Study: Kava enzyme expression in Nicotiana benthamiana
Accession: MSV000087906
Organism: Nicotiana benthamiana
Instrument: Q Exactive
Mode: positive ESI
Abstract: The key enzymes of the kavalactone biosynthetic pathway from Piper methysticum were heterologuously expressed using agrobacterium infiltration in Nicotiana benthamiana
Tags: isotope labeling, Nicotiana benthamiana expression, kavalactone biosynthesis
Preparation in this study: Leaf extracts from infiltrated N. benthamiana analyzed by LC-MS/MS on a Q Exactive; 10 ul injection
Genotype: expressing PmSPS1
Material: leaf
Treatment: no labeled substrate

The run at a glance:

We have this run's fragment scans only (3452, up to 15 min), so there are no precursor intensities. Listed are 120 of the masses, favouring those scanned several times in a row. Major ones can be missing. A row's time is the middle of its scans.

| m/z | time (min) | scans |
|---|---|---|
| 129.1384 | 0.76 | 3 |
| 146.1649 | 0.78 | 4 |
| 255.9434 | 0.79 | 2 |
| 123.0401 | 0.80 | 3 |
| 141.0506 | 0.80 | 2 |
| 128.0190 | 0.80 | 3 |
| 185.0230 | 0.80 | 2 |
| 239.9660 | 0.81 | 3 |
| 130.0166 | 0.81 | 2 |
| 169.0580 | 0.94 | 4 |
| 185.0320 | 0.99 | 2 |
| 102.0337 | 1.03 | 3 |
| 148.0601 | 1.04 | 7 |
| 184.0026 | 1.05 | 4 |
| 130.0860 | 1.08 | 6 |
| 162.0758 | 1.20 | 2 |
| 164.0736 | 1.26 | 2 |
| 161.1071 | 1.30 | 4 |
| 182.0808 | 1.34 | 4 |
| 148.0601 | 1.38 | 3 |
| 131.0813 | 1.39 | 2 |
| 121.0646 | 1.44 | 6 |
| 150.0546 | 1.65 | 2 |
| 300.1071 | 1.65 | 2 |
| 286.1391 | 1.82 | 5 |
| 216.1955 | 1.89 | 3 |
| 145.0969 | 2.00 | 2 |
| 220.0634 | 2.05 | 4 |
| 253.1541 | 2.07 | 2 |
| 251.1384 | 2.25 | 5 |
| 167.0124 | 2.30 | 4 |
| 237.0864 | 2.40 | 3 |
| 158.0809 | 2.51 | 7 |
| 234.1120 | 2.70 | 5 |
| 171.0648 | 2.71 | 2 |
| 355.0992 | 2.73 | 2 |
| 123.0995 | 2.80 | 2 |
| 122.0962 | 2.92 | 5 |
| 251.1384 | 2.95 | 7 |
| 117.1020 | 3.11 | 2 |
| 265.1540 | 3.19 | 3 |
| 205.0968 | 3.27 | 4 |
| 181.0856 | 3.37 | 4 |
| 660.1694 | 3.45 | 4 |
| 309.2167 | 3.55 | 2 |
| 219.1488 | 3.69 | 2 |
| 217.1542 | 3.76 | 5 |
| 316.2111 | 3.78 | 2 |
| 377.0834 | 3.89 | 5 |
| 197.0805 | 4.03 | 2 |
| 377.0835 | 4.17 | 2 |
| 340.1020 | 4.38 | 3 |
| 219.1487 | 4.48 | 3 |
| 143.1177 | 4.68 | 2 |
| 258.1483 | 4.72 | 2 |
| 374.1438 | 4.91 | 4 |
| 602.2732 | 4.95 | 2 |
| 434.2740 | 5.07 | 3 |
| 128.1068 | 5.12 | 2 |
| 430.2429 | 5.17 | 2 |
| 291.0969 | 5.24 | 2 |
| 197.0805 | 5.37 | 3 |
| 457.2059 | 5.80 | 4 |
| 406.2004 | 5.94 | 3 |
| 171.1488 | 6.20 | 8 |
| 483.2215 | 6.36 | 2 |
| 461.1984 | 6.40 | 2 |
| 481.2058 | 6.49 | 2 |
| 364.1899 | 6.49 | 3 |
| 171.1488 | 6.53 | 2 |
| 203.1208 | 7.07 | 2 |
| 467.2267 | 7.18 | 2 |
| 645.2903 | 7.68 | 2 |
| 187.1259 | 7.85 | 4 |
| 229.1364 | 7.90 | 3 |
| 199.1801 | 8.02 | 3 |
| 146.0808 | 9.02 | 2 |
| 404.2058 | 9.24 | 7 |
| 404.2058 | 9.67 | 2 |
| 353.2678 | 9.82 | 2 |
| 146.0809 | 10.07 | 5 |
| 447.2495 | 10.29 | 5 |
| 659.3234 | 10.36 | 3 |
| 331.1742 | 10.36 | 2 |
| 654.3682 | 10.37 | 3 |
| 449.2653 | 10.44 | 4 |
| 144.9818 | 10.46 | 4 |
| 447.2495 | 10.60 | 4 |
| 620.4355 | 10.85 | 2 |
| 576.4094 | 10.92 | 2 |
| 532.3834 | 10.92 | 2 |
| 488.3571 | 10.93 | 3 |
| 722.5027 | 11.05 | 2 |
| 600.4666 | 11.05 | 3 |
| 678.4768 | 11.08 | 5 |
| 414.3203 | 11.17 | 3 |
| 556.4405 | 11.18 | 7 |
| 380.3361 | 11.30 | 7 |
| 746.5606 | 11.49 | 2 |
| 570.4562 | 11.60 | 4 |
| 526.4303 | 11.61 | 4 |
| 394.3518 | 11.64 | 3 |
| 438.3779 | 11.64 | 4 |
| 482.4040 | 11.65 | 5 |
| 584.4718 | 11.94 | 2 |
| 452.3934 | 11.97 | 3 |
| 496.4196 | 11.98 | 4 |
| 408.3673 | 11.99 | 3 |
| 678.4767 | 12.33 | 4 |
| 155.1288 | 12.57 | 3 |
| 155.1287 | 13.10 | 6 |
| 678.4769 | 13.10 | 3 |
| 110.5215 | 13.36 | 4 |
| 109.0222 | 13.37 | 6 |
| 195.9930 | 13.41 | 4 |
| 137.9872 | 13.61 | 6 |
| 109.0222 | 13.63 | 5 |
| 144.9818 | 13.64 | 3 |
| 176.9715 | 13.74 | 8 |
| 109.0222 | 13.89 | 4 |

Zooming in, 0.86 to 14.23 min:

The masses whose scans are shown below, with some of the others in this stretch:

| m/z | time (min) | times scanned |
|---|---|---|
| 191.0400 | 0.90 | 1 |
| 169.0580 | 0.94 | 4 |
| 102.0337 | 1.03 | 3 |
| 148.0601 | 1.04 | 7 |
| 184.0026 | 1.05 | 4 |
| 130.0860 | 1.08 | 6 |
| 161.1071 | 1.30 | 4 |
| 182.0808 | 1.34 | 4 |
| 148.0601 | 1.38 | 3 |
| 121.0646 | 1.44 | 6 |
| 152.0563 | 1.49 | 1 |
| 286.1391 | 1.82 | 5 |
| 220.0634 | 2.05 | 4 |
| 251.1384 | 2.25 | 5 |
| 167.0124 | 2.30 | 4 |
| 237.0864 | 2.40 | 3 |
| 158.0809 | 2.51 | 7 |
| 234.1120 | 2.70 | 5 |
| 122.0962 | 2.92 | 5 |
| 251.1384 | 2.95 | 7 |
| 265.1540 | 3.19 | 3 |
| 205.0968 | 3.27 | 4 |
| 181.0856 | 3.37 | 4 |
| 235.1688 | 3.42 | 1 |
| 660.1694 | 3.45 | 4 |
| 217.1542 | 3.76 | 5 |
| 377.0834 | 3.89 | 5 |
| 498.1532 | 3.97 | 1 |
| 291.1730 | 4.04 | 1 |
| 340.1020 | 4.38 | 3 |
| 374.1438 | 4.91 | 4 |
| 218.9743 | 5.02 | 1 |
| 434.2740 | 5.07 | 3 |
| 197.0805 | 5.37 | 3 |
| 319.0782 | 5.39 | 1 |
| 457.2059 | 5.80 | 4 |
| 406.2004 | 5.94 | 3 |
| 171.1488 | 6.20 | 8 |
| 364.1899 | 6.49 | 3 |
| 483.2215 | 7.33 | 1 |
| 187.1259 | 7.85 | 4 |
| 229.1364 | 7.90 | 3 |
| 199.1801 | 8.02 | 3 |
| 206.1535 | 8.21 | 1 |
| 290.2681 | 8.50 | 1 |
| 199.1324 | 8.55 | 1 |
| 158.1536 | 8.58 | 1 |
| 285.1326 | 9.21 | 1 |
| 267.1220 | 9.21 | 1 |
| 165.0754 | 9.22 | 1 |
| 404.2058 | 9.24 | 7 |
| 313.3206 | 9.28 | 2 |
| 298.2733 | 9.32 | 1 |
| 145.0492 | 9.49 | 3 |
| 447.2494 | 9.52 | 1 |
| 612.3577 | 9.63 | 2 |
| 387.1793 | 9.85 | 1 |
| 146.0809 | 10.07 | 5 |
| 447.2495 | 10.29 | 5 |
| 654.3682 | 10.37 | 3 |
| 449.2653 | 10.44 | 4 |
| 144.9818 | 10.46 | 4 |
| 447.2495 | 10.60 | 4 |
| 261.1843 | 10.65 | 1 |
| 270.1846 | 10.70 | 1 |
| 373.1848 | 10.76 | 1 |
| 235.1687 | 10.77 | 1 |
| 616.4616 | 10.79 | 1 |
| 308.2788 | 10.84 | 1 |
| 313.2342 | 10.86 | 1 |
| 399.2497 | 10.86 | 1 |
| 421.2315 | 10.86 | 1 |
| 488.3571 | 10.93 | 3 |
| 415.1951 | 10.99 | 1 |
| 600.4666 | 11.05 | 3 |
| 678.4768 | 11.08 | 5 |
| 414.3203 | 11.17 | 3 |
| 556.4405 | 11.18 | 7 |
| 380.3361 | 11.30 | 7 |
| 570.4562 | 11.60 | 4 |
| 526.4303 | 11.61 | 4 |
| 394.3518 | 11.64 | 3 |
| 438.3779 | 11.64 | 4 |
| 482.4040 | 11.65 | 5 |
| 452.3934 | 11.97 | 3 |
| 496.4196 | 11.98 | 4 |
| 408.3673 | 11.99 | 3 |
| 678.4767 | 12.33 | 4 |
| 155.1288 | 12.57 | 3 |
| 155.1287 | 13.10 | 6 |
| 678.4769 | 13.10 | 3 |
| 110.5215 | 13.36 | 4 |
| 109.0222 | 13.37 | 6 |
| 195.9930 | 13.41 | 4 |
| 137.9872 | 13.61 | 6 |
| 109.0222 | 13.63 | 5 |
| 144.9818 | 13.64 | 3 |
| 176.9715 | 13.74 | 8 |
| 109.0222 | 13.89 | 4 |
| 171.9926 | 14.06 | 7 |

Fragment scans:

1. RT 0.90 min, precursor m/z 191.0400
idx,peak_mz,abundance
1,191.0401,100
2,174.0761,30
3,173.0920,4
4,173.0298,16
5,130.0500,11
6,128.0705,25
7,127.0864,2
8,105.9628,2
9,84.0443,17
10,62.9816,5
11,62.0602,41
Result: Losses from the precursor: H2O to 173.0298.

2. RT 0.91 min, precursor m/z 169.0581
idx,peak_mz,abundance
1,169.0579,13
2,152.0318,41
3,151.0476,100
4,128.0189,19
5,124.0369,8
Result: C5H10N2O3, seen as [M+Na]+; assigned to Glutamine, NC(=O)CCC(N)C(=O)O. Likely class: Carboxylic acids and derivatives.
Peak assignments:
124.0369 C4H7NNaO2+ loss of CH3NO
151.0476 C5H8N2NaO2+ loss of H2O
152.0318 C5H7NNaO3+ loss of NH3
169.0579 C5H10N2NaO3+ precursor
Structure candidates for C5H10N2O3 [M+Na]+, most likely first:
Glutamine, NC(=O)CCC(N)C(=O)O, p=0.92
other, p=0.08

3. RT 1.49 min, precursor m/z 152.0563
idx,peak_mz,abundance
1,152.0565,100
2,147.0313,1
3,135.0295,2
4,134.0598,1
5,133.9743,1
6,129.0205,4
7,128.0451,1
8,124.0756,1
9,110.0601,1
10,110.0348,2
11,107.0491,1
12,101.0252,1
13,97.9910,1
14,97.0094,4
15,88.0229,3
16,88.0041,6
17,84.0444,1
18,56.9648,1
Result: Composition C5H6N5O+; not identified further. This scan alone may not settle the call.

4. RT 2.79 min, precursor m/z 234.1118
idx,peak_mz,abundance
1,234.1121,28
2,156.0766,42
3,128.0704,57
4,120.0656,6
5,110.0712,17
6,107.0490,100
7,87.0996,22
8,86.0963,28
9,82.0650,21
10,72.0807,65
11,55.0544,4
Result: Composition C13H16NO3+; not identified further. This scan alone may not settle the call.
Peak assignments:
55.0544 C4H7+ loss of C9H9NO3
72.0807 C4H10N+ loss of C9H6O3
82.0650 C5H8N+ loss of C8H8O3
86.0963 C5H12N+ loss of C8H4O3
107.0490 C7H7O+ loss of C6H9NO2
120.0656 C4H10NO3+ loss of C9H6
128.0704 C6H10NO2+ loss of C7H6O
234.1121 C13H16NO3+ precursor

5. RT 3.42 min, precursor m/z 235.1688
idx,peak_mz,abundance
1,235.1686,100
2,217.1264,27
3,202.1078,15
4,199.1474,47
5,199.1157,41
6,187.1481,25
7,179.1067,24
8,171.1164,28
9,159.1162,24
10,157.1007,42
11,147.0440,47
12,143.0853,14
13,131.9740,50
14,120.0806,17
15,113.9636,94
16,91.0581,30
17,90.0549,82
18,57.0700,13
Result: Losses from the precursor: 2 H2O to 199.1474, C4H8 to 179.1067. Fragments with one fitting formula: 159.1162 C12H15+, 57.0700 C4H9+.

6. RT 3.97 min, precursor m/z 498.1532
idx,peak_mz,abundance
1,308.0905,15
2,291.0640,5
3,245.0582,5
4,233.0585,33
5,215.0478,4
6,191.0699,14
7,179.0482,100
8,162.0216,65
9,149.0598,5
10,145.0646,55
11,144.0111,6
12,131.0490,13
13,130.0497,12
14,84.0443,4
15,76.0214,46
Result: Ion C21H28N3O9S+, likely [M+H]+ of C21H27N3O9S; structure open. Likely class: Carboxylic acids and derivatives.
Peak assignments:
76.0214 C2H6NS+
84.0443 C4H6NO+
130.0497 C5H8NO3+
131.0490 C9H7O+
144.0111 C5H6NO2S+
145.0646 C10H9O+
149.0598 C9H9O2+
162.0216 C5H8NO3S+
191.0699 C11H11O3+
215.0478 C8H11N2O3S+
245.0582 C9H13N2O4S+

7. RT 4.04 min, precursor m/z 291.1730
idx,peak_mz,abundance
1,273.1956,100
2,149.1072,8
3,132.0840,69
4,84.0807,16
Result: Ion C13H27N2O3S+, likely [M+H]+ of C13H26N2O3S; structure open. Some main peaks are unassigned, so the spectrum may be mixed.

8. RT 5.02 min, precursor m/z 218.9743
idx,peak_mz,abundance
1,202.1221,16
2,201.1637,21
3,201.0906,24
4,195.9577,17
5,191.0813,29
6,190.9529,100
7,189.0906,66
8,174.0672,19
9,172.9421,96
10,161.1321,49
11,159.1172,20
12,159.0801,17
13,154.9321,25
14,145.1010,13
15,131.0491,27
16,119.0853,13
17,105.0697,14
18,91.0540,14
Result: Not annotated.

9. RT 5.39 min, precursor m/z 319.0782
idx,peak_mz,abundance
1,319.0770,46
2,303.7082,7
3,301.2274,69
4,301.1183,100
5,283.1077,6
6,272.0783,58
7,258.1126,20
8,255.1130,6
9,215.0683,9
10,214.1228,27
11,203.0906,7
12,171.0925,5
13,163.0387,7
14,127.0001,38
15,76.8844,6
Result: Composition C14H16NaO7+; not identified further. Another ion of the same compound would help confirm this. Some main peaks are unassigned, so the spectrum may be mixed.

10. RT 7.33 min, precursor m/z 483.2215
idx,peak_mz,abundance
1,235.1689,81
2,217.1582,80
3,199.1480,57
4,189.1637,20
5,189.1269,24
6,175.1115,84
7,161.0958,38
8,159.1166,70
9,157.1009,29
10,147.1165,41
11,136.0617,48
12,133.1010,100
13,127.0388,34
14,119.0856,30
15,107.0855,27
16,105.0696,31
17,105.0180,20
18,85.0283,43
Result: Ion C24H35O10+, likely [M+H]+ of C24H34O10; structure open. Likely class: Prenol lipids.
Peak assignments:
85.0283 C4H5O2+
105.0180 C3H5O4+
105.0696 C8H9+
107.0855 C8H11+
119.0856 C9H11+
127.0388 C6H7O3+
133.1010 C10H13+
147.1165 C11H15+
157.1009 C12H13+
159.1166 C12H15+
161.0958 C11H13O+
175.1115 C12H15O+
189.1269 C13H17O+
189.1637 C14H21+
199.1480 C15H19+
217.1582 C15H21O+
235.1689 C15H23O2+

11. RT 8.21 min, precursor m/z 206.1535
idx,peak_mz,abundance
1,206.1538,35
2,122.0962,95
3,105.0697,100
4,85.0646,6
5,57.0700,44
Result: Ion C13H20NO+, likely [M+H]+ of C13H19NO; structure open. Likely class: Fatty Acyls.
Peak assignments:
57.0700 C4H9+ loss of C9H11NO
85.0646 C5H9O+ loss of C8H11N
105.0697 C8H9+ loss of C5H11NO
122.0962 C8H12N+ loss of C5H8O
206.1538 C13H20NO+ precursor
Structure candidates for C13H19NO [M+H]+, most likely first:
N-(2-phenylethyl)pentanamide, CCCCC(=O)NCCc1ccccc1, p=0.19
3-methyl-n-(2-phenylethyl)butanamide, CC(C)CC(=O)NCCc1ccccc1, p=0.19
2-Methylbutyric acid 2-phenylethylamide, CCC(C)C(=O)NCCc1ccccc1, p=0.03
other, p=0.59

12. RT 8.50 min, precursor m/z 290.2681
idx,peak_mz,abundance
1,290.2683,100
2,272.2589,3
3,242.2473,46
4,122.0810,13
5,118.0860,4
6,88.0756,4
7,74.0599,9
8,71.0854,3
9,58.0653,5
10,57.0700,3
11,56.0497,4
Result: Ion C16H36NO3+, likely [M+H]+ of C16H35NO3; structure open. Likely class: Organonitrogen compounds.
Peak assignments:
56.0497 C3H6N+
57.0700 C4H9+
58.0653 C3H8N+
71.0854 C5H11+
74.0599 C3H8NO+
88.0756 C4H10NO+
118.0860 C5H12NO2+ loss of C11H24O
122.0810 C4H12NO3+ loss of C12H24
242.2473 C15H32NO+ loss of CH4O2
272.2589 C16H34NO2+ loss of H2O
290.2683 C16H36NO3+ precursor
Structure candidates for C16H35NO3 [M+H]+, most likely first:
N,N-bis(2-hydroxyethyl)dodecan-1-amine oxide, CCCCCCCCCCCC[N+]([O-])(CCO)CCO, p=0.49
other, p=0.51

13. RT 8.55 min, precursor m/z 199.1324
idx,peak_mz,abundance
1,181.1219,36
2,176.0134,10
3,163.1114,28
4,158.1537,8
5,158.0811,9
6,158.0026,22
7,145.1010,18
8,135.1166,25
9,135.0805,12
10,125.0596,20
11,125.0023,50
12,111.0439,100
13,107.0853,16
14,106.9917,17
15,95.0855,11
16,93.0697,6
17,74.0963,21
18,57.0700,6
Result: Ion C11H19O3+, likely [M+H]+ of C11H18O3; structure open.
Peak assignments:
57.0700 C4H9+ loss of C7H10O3
93.0697 C7H9+ loss of C4H10O3
95.0855 C7H11+ loss of C4H8O3
107.0853 C8H11+ loss of C3H8O3
111.0439 C6H7O2+ loss of C5H12O
125.0596 C7H9O2+ loss of C4H10O
135.0805 C9H11O+
135.1166 C10H15+ loss of CH2O2 + H2O
145.1010 C11H13+ loss of 3 H2O
163.1114 C11H15O+ loss of 2 H2O
181.1219 C11H17O2+ loss of H2O

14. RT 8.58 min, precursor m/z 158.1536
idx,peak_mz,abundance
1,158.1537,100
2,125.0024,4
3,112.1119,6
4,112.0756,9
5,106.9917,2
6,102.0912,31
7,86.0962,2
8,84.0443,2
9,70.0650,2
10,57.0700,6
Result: Ion C9H20NO+, likely [M+H]+ of C9H19NO; structure open.
Peak assignments:
57.0700 C4H9+ loss of C5H11NO
70.0650 C4H8N+ loss of C5H12O
86.0962 C5H12N+ loss of C4H8O
102.0912 C5H12NO+ loss of C4H8
112.1119 C7H14N+ loss of C2H6O
158.1537 C9H20NO+ precursor
Structure candidates for C9H19NO [M+H]+, most likely first:
N,N-dibutylformamide, CCCCN(C=O)CCCC, p=0.12
N-(2-methylpropyl)pentanamide, CCCCC(=O)NCC(C)C, p=0.04
other, p=0.84

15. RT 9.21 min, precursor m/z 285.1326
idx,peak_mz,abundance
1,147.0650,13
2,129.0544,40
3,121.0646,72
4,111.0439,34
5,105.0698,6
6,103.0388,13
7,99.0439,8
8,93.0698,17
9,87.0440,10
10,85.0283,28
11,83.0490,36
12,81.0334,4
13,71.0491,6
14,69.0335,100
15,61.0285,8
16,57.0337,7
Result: Ion C14H21O6+, likely [M+H]+ of C14H20O6; structure open.
Peak assignments:
57.0337 C3H5O+
61.0285 C2H5O2+
69.0335 C4H5O+
71.0491 C4H7O+
81.0334 C5H5O+
83.0490 C5H7O+
85.0283 C4H5O2+
87.0440 C4H7O2+ loss of C10H14O4
93.0698 C7H9+ loss of C7H12O6
99.0439 C5H7O2+ loss of C9H14O4
103.0388 C4H7O3+ loss of C10H14O3
105.0698 C8H9+ loss of C6H12O6
111.0439 C6H7O2+ loss of C8H14O4
121.0646 C8H9O+ loss of C6H12O5
129.0544 C6H9O3+ loss of C8H12O3
147.0650 C6H11O4+ loss of C8H10O2
Structure candidates for C14H20O6 [M+H]+, most likely first:
Cc1ccc(C2OCC(O)C(C(O)C(O)CO)O2)cc1, p=0.11
Cc1ccc(C2OC(CO)C(O)C(C(O)CO)O2)cc1, p=0.09
OCC(O)C1OCc2ccccc2COC1C(O)CO, p=0.06
other, p=0.74

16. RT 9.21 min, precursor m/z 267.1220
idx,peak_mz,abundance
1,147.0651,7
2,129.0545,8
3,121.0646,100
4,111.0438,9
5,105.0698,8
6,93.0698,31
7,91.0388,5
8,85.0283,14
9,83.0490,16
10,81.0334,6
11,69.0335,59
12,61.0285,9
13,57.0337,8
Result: Comes out with scan 15, and the two masses fit one molecule, C14H20O6, as [M+H]+ there and [M+H-H2O]+ here. That would make the ion C14H19O5+.
Peak assignments:
57.0337 C3H5O+
61.0285 C2H5O2+
69.0335 C4H5O+ loss of C10H14O4
81.0334 C5H5O+ loss of C9H14O4
83.0490 C5H7O+ loss of C9H12O4
85.0283 C4H5O2+ loss of C10H14O3
91.0388 C3H7O3+ loss of C11H12O2
93.0698 C7H9+ loss of C7H10O5
105.0698 C8H9+ loss of C6H10O5
111.0438 C6H7O2+ loss of C8H12O3
121.0646 C8H9O+ loss of C6H10O4
129.0545 C6H9O3+ loss of C8H10O2
147.0651 C6H11O4+ loss of C8H8O
Structure candidates for C14H20O6 [M+H-H2O]+, most likely first:
Cc1ccc(C2OC(CO)C(O)C(C(O)CO)O2)cc1, p=0.06
Cc1ccc(C2OCC(O)C(C(O)C(O)CO)O2)cc1, p=0.06
other, p=0.88

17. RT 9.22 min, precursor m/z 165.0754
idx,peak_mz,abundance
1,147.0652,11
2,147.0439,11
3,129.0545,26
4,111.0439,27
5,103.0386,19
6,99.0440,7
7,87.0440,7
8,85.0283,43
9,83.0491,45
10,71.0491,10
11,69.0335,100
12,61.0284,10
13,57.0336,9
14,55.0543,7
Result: Composition C6H13O5+; not identified further. Likely class: Organooxygen compounds.
Peak assignments:
55.0543 C4H7+ loss of C2H6O5
57.0336 C3H5O+ loss of C3H8O4
61.0284 C2H5O2+ loss of C4H8O3
69.0335 C4H5O+
71.0491 C4H7O+ loss of C2H6O4
83.0491 C5H7O+
85.0283 C4H5O2+
87.0440 C4H7O2+ loss of C2H6O3
99.0440 C5H7O2+
103.0386 C4H7O3+ loss of C2H6O2
111.0439 C6H7O2+ loss of 3 H2O
129.0545 C6H9O3+ loss of 2 H2O
147.0652 C6H11O4+ loss of H2O

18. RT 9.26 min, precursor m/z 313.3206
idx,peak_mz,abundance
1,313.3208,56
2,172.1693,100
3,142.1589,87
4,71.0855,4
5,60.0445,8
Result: Ion C19H41N2O+, likely [M+H]+ of C19H40N2O; structure open. Likely class: Carboxylic acids and derivatives.
Peak assignments:
60.0445 C2H6NO+
71.0855 C5H11+
142.1589 C9H20N+ loss of C10H21NO
172.1693 C10H22NO+ loss of C9H19N
313.3208 C19H41N2O+ precursor
Structure candidates for C19H40N2O [M+H]+, most likely first:
CCCCCCCCNCCC(=O)NCCCCCCCC (in silico), p=0.10
other, p=0.90

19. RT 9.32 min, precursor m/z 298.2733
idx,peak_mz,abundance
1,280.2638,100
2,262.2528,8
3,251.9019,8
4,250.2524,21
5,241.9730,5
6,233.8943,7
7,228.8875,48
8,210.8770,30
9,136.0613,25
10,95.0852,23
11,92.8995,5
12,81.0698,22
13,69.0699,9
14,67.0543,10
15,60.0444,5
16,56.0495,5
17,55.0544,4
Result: Composition C18H36NO2+; not identified further.
Peak assignments:
55.0544 C4H7+
56.0495 C3H6N+
60.0444 C2H6NO+
67.0543 C5H7+
69.0699 C5H9+
81.0698 C6H9+
95.0852 C7H11+
250.2524 C17H32N+ loss of CH4O2
262.2528 C18H32N+ loss of 2 H2O
280.2638 C18H34NO+ loss of H2O

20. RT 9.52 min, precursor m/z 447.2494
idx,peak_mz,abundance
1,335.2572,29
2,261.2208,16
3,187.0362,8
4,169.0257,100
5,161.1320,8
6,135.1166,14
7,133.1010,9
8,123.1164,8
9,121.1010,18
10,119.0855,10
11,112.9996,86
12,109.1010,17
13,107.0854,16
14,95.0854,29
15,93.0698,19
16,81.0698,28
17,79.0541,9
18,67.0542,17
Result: Best ion formula, uncertain: C22H40O7P+.
Peak assignments:
67.0542 C5H7+
79.0541 C6H7+
81.0698 C6H9+
93.0698 C7H9+
95.0854 C7H11+
107.0854 C8H11+
109.1010 C8H13+
112.9996 CH6O4P+
119.0855 C9H11+
121.1010 C9H13+
123.1164 C9H15+
133.1010 C10H13+
135.1166 C10H15+
161.1320 C12H17+
169.0257 C4H10O5P+
187.0362 C4H12O6P+
261.2208 C18H29O+ loss of C4H11O6P
335.2572 C21H35O3+ loss of CH5O4P
Structure candidates for C22H39O7P [M+H]+, most likely first:
CCC=CCC=CCC=CCCCCCCCC(=O)OCC(O)COP(=O)(O)OC (in silico), p=0.15
other, p=0.85

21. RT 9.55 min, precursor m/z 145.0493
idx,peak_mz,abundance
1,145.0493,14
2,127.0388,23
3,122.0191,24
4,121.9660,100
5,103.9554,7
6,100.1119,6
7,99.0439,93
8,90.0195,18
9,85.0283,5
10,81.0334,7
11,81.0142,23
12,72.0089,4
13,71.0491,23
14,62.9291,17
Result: Composition C6H9O4+; not identified further. Some main peaks are unassigned, so the spectrum may be mixed.

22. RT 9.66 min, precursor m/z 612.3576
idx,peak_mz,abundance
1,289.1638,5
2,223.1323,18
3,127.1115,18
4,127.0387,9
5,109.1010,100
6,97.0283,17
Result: Ion C28H54NO13+, likely [M+NH4]+ of C28H50O13; structure open. Likely class: Saccharolipids.
Peak assignments:
97.0283 C5H5O2+
109.1010 C8H13+
127.0387 C6H7O3+
127.1115 C8H15O+
223.1323 C13H19O3+
289.1638 C14H25O6+
Structure candidates for C28H50O13 [M+NH4]+, most likely first:
CCCCCCCC(=O)OCC1OC(OC2(COC(=O)CCCCCCC)OC(CO)C(O)C2O)C(O)C(O)C1O, p=0.07
CCCCCCCC(=O)OCC1OC(OC2(CO)OC(COC(=O)CCCCCCC)C(O)C2O)C(O)C(O)C1O, p=0.07
CC(C)CCCCC(=O)OCC1OC(OC2(COC(=O)CCCCC(C)C)OC(CO)C(O)C2O)C(O)C(O)C1O (in silico), p=0.05
CCCCCCCC(=O)OCC1OC(OC2(CO)OC(CO)C(O)C2OC(=O)CCCCCCC)C(O)C(O)C1O, p=0.05
CC(C)CCCCC(=O)OCC1OC(OC2(CO)OC(COC(=O)CCCCC(C)C)C(O)C2O)C(O)C(O)C1O (in silico), p=0.04
other, p=0.72

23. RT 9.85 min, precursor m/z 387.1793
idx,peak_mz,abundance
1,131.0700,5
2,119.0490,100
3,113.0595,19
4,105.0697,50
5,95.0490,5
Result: Composition C22H27O6+; not identified further. Likely class: Benzene and substituted derivatives.
Peak assignments:
95.0490 C6H7O+
105.0697 C8H9+
113.0595 C6H9O2+
119.0490 C8H7O+
131.0700 C6H11O3+

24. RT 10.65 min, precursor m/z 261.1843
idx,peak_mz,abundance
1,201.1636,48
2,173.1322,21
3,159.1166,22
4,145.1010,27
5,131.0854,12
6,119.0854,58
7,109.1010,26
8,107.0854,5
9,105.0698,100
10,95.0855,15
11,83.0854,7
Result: Composition C17H25O2+; not identified further. Likely class: Prenol lipids.
Peak assignments:
83.0854 C6H11+ loss of C11H14O2
95.0855 C7H11+ loss of C10H14O2
105.0698 C8H9+ loss of C9H16O2
107.0854 C8H11+ loss of C9H14O2
109.1010 C8H13+ loss of C9H12O2
119.0854 C9H11+ loss of C8H14O2
131.0854 C10H11+ loss of C7H14O2
145.1010 C11H13+ loss of C6H12O2
159.1166 C12H15+ loss of C5H10O2
173.1322 C13H17+ loss of C4H8O2
201.1636 C15H21+ loss of C2H4O2

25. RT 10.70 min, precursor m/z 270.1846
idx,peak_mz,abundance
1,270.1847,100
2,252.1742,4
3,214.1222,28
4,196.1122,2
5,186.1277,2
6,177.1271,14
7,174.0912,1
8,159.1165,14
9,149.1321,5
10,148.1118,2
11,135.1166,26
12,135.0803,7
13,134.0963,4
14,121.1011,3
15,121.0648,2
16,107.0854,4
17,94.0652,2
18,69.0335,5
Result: Composition C18H24NO+; not identified further.
Peak assignments:
69.0335 C4H5O+
94.0652 C6H8N+ loss of C12H16O
107.0854 C8H11+ loss of C10H13NO
121.0648 C8H9O+ loss of C10H15N
121.1011 C9H13+ loss of C9H11NO
134.0963 C9H12N+ loss of C9H12O
135.0803 C9H11O+ loss of C9H13N
135.1166 C10H15+ loss of C8H9NO
148.1118 C10H14N+ loss of C8H10O
149.1321 C11H17+ loss of C7H7NO
159.1165 C12H15+ loss of C6H9NO
174.0912 C11H12NO+ loss of C7H12
177.1271 C12H17O+ loss of C6H7N
186.1277 C13H16N+ loss of C5H8O
196.1122 C14H14N+ loss of C4H10O
214.1222 C14H16NO+ loss of C4H8
252.1742 C18H22N+ loss of H2O
270.1847 C18H24NO+ precursor

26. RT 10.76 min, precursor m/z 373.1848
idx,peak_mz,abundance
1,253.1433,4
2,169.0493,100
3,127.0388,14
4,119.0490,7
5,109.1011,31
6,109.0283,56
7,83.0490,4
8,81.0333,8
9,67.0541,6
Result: Composition C18H29O8+; not identified further.
Peak assignments:
67.0541 C5H7+
81.0333 C5H5O+
83.0490 C5H7O+
109.0283 C6H5O2+
109.1011 C8H13+
119.0490 C8H7O+
127.0388 C6H7O3+
169.0493 C8H9O4+
253.1433 C14H21O4+ loss of C4H8O4

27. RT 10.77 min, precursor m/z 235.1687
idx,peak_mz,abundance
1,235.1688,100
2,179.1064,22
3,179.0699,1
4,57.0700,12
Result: Ion C15H23O2+, likely [M+H]+ of C15H22O2; structure open.
Peak assignments:
57.0700 C4H9+ loss of C11H14O2
179.1064 C11H15O2+ loss of C4H8
235.1688 C15H23O2+ precursor
Structure candidates for C15H22O2 [M+H]+, most likely first:
3,5-Ditert-butyl-4-hydroxybenzaldehyde, CC(C)(C)c1cc(C=O)cc(C(C)(C)C)c1O, p=0.47
butan-2-yl 4-tert-butylbenzoate, CCC(C)OC(=O)c1ccc(C(C)(C)C)cc1, p=0.03
3,5-Di-tert-butylsalicylaldehyde, CC(C)(C)c1cc(C=O)c(O)c(C(C)(C)C)c1, p=0.03
other, p=0.47

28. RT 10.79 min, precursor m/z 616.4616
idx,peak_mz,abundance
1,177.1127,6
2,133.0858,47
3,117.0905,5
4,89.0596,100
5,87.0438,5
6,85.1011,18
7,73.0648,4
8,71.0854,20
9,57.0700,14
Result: Ion C30H66NO11+, likely [M+NH4]+ of C30H62O11; structure open. Likely class: Organooxygen compounds.
Peak assignments:
57.0700 C4H9+
71.0854 C5H11+
73.0648 C4H9O+
85.1011 C6H13+
87.0438 C4H7O2+
89.0596 C4H9O2+
117.0905 C6H13O2+
133.0858 C6H13O3+
177.1127 C8H17O4+
Structure candidates for C30H62O11 [M+NH4]+, most likely first:
CCCCCCCCCCOCCOCCOCCOCCOCCOCCOCCOCCOCCOCCO, p=0.46
other, p=0.54

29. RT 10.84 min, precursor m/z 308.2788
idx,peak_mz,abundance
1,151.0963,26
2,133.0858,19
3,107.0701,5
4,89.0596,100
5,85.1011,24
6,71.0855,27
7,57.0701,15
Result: Ion C16H38NO4+, likely [M+NH4]+ of C16H34O4; structure open. Likely class: Organooxygen compounds.
Peak assignments:
57.0701 C4H9+
71.0855 C5H11+
85.1011 C6H13+
107.0701 C4H11O3+
151.0963 C6H15O4+ loss of C10H23N
Structure candidates for C16H34O4 [M+NH4]+, most likely first:
2-[2-(2-decoxyethoxy)ethoxy]ethanol, CCCCCCCCCCOCCOCCOCCO, p=0.49
2-[2-[2-(8-methylnonoxy)ethoxy]ethoxy]ethanol, CC(C)CCCCCCCOCCOCCOCCO, p=0.14
2-[2-[2-(3-methylnonoxy)ethoxy]ethoxy]ethanol, CCCCCCC(C)CCOCCOCCOCCO, p=0.06
2-[2-[2-(7-methylnonoxy)ethoxy]ethoxy]ethanol, CCC(C)CCCCCCOCCOCCOCCO, p=0.04
other, p=0.27

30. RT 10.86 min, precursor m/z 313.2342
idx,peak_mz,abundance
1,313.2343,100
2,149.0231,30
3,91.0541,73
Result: Appears at about the same time as scan 29, and together they fit one molecule, C16H34O4, as [M+NH4]+ there and [M+Na]+ here. [M+Na]+ of C16H34O4; a weak lead is 2-[2-(2-decoxyethoxy)ethoxy]ethanol, CCCCCCCCCCOCCOCCOCCO or something close to it. Likely class: Organooxygen compounds. Another ion of the same compound would help confirm this.
Peak assignments:
91.0541 C7H7+
313.2343 C16H34NaO4+ precursor

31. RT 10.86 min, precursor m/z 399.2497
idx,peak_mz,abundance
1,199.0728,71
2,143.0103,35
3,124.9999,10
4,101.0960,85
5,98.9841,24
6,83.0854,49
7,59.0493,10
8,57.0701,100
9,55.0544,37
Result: Level 2: Tri(butoxyethyl)phosphate | C18H39O7P | [M+H]+ | O(CCOCCCC)P(=O)(OCCOCCCC)OCCOCCCC. Class: Organic acids and derivatives > Organic phosphoric acids and derivatives.
Peak assignments:
55.0544 C4H7+
57.0701 C4H9+
59.0493 C3H7O+
83.0854 C6H11+
98.9841 H4O4P+
101.0960 C6H13O+
124.9999 C2H6O4P+
143.0103 C2H8O5P+
199.0728 C6H16O5P+

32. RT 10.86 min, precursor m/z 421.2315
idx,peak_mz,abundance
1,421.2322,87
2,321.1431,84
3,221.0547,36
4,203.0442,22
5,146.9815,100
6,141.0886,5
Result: Appears at about the same time as scan 31, and together they fit one molecule, C18H39O7P, as [M+H]+ there and [M+Na]+ here. That would make the ion C18H39NaO7P+.
Peak assignments:
141.0886 C6H14NaO2+
146.9815 C2H5NaO4P+
203.0442 C6H13NaO4P+
221.0547 C6H15NaO5P+
321.1431 C12H27NaO6P+ loss of C6H12O
421.2322 C18H39NaO7P+ precursor
Structure candidates for C18H39O7P [M+Na]+, most likely first:
Tri(butoxyethyl)phosphate, CCCCOCCOP(=O)(OCCOCCCC)OCCOCCCC, p=0.17
other, p=0.83

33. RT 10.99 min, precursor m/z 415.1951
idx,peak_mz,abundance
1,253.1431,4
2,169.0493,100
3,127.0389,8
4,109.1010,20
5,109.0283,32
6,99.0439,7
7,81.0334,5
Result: Composition C20H31O9+; not identified further.
Peak assignments:
81.0334 C5H5O+
99.0439 C5H7O2+
109.0283 C6H5O2+
109.1010 C8H13+
127.0389 C6H7O3+
169.0493 C8H9O4+
253.1431 C14H21O4+ loss of C6H10O5

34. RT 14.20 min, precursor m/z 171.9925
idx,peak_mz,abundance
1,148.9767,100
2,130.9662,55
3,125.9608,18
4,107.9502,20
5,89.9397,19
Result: Likely inorganic or metal-containing ion.

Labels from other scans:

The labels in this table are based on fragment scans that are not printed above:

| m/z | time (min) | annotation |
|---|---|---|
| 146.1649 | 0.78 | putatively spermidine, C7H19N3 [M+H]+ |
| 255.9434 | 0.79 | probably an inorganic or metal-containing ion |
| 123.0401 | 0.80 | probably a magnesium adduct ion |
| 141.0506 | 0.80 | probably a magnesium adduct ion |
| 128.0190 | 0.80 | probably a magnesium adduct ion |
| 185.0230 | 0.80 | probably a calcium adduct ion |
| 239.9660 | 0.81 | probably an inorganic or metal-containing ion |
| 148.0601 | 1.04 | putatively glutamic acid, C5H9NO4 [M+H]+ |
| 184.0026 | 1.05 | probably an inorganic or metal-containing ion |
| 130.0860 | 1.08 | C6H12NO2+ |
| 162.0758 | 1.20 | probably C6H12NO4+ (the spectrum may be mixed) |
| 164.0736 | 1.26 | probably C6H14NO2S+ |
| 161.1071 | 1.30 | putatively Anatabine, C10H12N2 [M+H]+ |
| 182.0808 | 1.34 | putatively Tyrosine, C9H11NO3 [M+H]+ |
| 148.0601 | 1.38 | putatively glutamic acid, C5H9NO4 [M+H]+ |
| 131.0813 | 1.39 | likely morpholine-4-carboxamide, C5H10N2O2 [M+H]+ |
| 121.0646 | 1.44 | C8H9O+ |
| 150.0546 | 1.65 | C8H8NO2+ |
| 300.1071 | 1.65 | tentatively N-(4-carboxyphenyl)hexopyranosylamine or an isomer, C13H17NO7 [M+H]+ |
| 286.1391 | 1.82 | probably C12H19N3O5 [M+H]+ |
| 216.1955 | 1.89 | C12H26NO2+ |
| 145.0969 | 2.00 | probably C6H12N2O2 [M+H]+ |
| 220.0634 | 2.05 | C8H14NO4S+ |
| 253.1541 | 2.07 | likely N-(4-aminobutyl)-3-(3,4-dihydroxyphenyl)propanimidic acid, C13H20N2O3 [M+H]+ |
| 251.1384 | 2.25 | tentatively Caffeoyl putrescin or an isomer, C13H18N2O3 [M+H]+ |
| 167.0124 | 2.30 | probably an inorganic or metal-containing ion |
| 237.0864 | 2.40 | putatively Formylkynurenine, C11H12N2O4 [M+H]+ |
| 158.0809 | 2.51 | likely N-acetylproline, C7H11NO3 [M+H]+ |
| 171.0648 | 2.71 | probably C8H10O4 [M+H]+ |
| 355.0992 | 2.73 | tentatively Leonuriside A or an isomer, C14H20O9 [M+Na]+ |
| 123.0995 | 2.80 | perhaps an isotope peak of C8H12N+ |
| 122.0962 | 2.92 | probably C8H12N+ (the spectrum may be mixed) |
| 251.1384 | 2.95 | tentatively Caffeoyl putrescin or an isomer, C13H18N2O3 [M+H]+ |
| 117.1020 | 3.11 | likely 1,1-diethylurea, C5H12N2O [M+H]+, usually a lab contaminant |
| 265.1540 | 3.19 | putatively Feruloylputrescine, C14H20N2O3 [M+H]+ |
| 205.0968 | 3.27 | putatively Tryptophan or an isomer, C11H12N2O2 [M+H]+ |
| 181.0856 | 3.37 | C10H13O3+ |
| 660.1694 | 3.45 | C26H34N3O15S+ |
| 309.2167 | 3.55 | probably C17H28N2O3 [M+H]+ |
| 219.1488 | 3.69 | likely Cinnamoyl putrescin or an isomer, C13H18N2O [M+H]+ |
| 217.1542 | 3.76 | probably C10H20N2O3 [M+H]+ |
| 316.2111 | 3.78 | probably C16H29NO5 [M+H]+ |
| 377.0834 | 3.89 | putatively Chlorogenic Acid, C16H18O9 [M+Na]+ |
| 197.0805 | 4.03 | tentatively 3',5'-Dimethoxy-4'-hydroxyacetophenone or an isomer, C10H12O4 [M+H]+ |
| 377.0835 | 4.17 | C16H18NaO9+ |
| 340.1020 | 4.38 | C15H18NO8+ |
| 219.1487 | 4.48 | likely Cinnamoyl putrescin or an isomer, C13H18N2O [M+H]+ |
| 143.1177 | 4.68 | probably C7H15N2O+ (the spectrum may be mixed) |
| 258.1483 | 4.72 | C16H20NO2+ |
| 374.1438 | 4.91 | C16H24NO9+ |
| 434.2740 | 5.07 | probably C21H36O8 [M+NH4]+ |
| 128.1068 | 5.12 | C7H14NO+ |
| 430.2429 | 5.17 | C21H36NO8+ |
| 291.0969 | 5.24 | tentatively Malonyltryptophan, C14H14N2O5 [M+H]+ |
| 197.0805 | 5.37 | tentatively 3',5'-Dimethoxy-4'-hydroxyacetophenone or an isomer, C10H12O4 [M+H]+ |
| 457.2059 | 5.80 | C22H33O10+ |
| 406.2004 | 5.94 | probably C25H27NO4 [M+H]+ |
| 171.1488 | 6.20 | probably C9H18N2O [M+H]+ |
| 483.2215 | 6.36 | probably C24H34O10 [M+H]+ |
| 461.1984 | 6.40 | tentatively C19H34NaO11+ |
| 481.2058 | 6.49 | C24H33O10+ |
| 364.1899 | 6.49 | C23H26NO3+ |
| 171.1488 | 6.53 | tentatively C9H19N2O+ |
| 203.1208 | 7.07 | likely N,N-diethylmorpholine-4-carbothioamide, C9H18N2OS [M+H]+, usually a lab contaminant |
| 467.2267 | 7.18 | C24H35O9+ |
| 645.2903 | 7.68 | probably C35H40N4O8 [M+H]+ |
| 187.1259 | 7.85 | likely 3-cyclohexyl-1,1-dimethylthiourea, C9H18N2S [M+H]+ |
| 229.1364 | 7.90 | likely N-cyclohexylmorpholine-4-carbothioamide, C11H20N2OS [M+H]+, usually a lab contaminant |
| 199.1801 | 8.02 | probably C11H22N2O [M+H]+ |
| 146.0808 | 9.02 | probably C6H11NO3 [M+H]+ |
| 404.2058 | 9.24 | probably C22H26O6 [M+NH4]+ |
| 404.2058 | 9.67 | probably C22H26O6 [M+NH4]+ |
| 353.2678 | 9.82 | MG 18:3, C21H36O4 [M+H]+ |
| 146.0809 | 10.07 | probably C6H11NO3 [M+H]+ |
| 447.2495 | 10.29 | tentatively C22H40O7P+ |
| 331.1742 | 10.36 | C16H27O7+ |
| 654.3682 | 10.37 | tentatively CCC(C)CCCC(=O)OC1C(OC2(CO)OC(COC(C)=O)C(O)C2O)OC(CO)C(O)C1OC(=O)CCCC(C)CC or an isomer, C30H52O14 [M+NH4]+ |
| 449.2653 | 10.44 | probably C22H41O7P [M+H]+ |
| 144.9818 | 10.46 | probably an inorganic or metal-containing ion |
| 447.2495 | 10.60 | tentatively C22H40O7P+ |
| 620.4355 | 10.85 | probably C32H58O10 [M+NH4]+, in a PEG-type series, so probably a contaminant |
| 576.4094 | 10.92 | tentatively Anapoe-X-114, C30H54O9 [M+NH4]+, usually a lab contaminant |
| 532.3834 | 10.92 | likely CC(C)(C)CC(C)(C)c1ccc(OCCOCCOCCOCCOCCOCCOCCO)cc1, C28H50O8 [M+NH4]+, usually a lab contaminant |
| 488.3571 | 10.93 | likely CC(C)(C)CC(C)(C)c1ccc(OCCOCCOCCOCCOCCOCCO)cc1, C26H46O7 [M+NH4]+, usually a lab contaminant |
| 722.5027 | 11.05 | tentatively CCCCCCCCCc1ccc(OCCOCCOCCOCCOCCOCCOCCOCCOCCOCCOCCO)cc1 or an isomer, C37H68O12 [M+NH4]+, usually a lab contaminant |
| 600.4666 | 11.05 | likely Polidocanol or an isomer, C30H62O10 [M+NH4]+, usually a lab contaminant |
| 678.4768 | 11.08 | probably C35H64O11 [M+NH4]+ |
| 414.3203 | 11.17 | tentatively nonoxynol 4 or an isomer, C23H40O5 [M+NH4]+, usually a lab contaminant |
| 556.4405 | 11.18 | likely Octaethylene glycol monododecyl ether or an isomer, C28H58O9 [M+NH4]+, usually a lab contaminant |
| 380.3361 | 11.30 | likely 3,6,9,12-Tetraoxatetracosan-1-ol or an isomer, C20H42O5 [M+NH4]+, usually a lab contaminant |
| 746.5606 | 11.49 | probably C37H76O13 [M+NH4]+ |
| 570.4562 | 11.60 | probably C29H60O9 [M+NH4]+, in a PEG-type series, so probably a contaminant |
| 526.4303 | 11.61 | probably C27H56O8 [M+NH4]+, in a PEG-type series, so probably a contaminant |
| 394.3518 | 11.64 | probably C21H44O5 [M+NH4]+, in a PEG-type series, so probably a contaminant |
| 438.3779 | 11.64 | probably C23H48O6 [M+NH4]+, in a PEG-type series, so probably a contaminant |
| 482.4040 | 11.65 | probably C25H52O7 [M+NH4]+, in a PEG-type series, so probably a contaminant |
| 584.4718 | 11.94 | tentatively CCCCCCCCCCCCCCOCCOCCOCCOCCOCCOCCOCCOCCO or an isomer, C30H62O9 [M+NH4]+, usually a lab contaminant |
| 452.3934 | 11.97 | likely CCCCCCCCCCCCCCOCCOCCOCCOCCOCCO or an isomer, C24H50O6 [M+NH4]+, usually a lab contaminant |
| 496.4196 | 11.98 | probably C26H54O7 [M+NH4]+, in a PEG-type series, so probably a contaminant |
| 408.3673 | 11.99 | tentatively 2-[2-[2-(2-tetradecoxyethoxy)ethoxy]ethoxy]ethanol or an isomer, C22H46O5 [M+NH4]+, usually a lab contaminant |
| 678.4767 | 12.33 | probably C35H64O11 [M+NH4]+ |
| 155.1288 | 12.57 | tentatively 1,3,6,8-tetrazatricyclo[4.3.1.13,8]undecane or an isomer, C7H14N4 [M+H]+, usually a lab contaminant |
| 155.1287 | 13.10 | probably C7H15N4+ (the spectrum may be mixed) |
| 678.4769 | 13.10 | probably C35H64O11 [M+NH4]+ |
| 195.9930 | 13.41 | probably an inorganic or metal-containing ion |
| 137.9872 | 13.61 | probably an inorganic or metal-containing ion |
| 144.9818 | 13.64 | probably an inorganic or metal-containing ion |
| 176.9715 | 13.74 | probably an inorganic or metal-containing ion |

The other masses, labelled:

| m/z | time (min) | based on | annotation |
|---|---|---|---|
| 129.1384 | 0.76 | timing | probably [M+H-NH3]+ of the molecule that gives 146.1649 (putatively spermidine) |
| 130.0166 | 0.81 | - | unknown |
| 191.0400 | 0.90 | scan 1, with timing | probably [M+2Na-H]+ of the molecule that gives 169.0580 (Glutamine) |
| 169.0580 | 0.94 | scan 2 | Glutamine, C5H10N2O3 [M+Na]+ |
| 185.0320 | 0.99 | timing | probably [M+K]+ of the molecule that gives 169.0580 (Glutamine) |
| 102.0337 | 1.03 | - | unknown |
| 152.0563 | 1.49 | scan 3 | probably C5H6N5O+ |
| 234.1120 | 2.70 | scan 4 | probably C13H16NO3+ |
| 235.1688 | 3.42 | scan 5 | unknown |
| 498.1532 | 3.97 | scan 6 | probably C21H27N3O9S [M+H]+ |
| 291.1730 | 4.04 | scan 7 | probably C13H26N2O3S [M+H]+ (the spectrum may be mixed) |
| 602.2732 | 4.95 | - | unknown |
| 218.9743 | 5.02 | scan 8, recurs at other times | unknown (perhaps background, or a peak's tail) |
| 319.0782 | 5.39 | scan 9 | probably C14H16NaO7+ (the spectrum may be mixed) |
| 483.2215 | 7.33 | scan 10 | probably C24H34O10 [M+H]+ |
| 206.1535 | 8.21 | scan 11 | probably C13H19NO [M+H]+ |
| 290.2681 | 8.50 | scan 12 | probably C16H35NO3 [M+H]+ |
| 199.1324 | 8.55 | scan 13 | probably C11H18O3 [M+H]+ |
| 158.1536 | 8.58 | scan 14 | probably C9H19NO [M+H]+ |
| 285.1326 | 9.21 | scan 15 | probably C14H20O6 [M+H]+ |
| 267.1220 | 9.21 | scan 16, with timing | probably [M+H-H2O]+ of the molecule that gives 285.1326 (C14H20O6) |
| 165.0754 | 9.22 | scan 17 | C6H13O5+ |
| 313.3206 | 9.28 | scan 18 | probably C19H40N2O [M+H]+ |
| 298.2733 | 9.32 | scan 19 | C18H36NO2+ |
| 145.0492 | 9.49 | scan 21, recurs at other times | probably C6H9O4+ (the spectrum may be mixed) (perhaps background, or a peak's tail) |
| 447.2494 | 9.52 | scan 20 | tentatively C22H40O7P+ |
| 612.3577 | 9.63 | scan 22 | probably C28H50O13 [M+NH4]+ |
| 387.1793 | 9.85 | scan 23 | C22H27O6+ |
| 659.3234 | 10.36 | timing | probably [M+Na]+ of the molecule that gives 654.3682 (C30H52O14) |
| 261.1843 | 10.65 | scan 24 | C17H25O2+ |
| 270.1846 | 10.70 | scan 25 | C18H24NO+ |
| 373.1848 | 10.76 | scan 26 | C18H29O8+ |
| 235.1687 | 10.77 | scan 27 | probably C15H22O2 [M+H]+ |
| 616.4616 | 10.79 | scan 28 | probably C30H62O11 [M+NH4]+, in a PEG-type series, so probably a contaminant |
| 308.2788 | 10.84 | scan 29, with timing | probably [M+NH4]+ of the molecule that gives 313.2342 (tentatively 2-[2-(2-decoxyethoxy)ethoxy]ethanol or an isomer), usually a lab contaminant |
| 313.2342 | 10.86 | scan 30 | tentatively 2-[2-(2-decoxyethoxy)ethoxy]ethanol or an isomer, C16H34O4 [M+Na]+, usually a lab contaminant |
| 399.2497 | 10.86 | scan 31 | putatively Tri(butoxyethyl)phosphate, C18H39O7P [M+H]+, usually a lab contaminant |
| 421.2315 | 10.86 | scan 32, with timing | probably [M+Na]+ of the molecule that gives 399.2497 (putatively Tri(butoxyethyl)phosphate), usually a lab contaminant |
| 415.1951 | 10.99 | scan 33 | C20H31O9+ |
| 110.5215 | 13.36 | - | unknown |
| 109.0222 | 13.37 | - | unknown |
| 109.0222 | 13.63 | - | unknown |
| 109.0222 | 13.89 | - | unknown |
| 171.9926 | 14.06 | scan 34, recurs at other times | probably an inorganic or metal-containing ion (perhaps background, or a peak's tail) |

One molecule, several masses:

- At 0.78 min, 2 masses probably come from one molecule, putatively spermidine (C7H19N3): 146.1649 [M+H]+ and 129.1384 [M+H-NH3]+.
- At 0.94 min, 3 masses probably come from one molecule, Glutamine (C5H10N2O3): 169.0580 [M+Na]+, 185.0320 [M+K]+ and 191.0400 [M+2Na-H]+.
- At 9.21 min, 2 masses probably come from one molecule, C14H20O6: 285.1326 [M+H]+ and 267.1220 [M+H-H2O]+.
- At 10.37 min, 2 masses probably come from one molecule, tentatively CCC(C)CCCC(=O)OC1C(OC2(CO)OC(COC(C)=O)C(O)C2O)OC(CO)C(O)C1OC(=O)CCCC(C)CC or an isomer (C30H52O14): 654.3682 [M+NH4]+ and 659.3234 [M+Na]+.
- At 10.86 min, 2 masses probably come from one molecule, tentatively 2-[2-(2-decoxyethoxy)ethoxy]ethanol or an isomer (C16H34O4), usually a lab contaminant: 313.2342 [M+Na]+ and 308.2788 [M+NH4]+.
- At 10.86 min, 2 masses probably come from one molecule, putatively Tri(butoxyethyl)phosphate (C18H39O7P), usually a lab contaminant: 399.2497 [M+H]+ and 421.2315 [M+Na]+.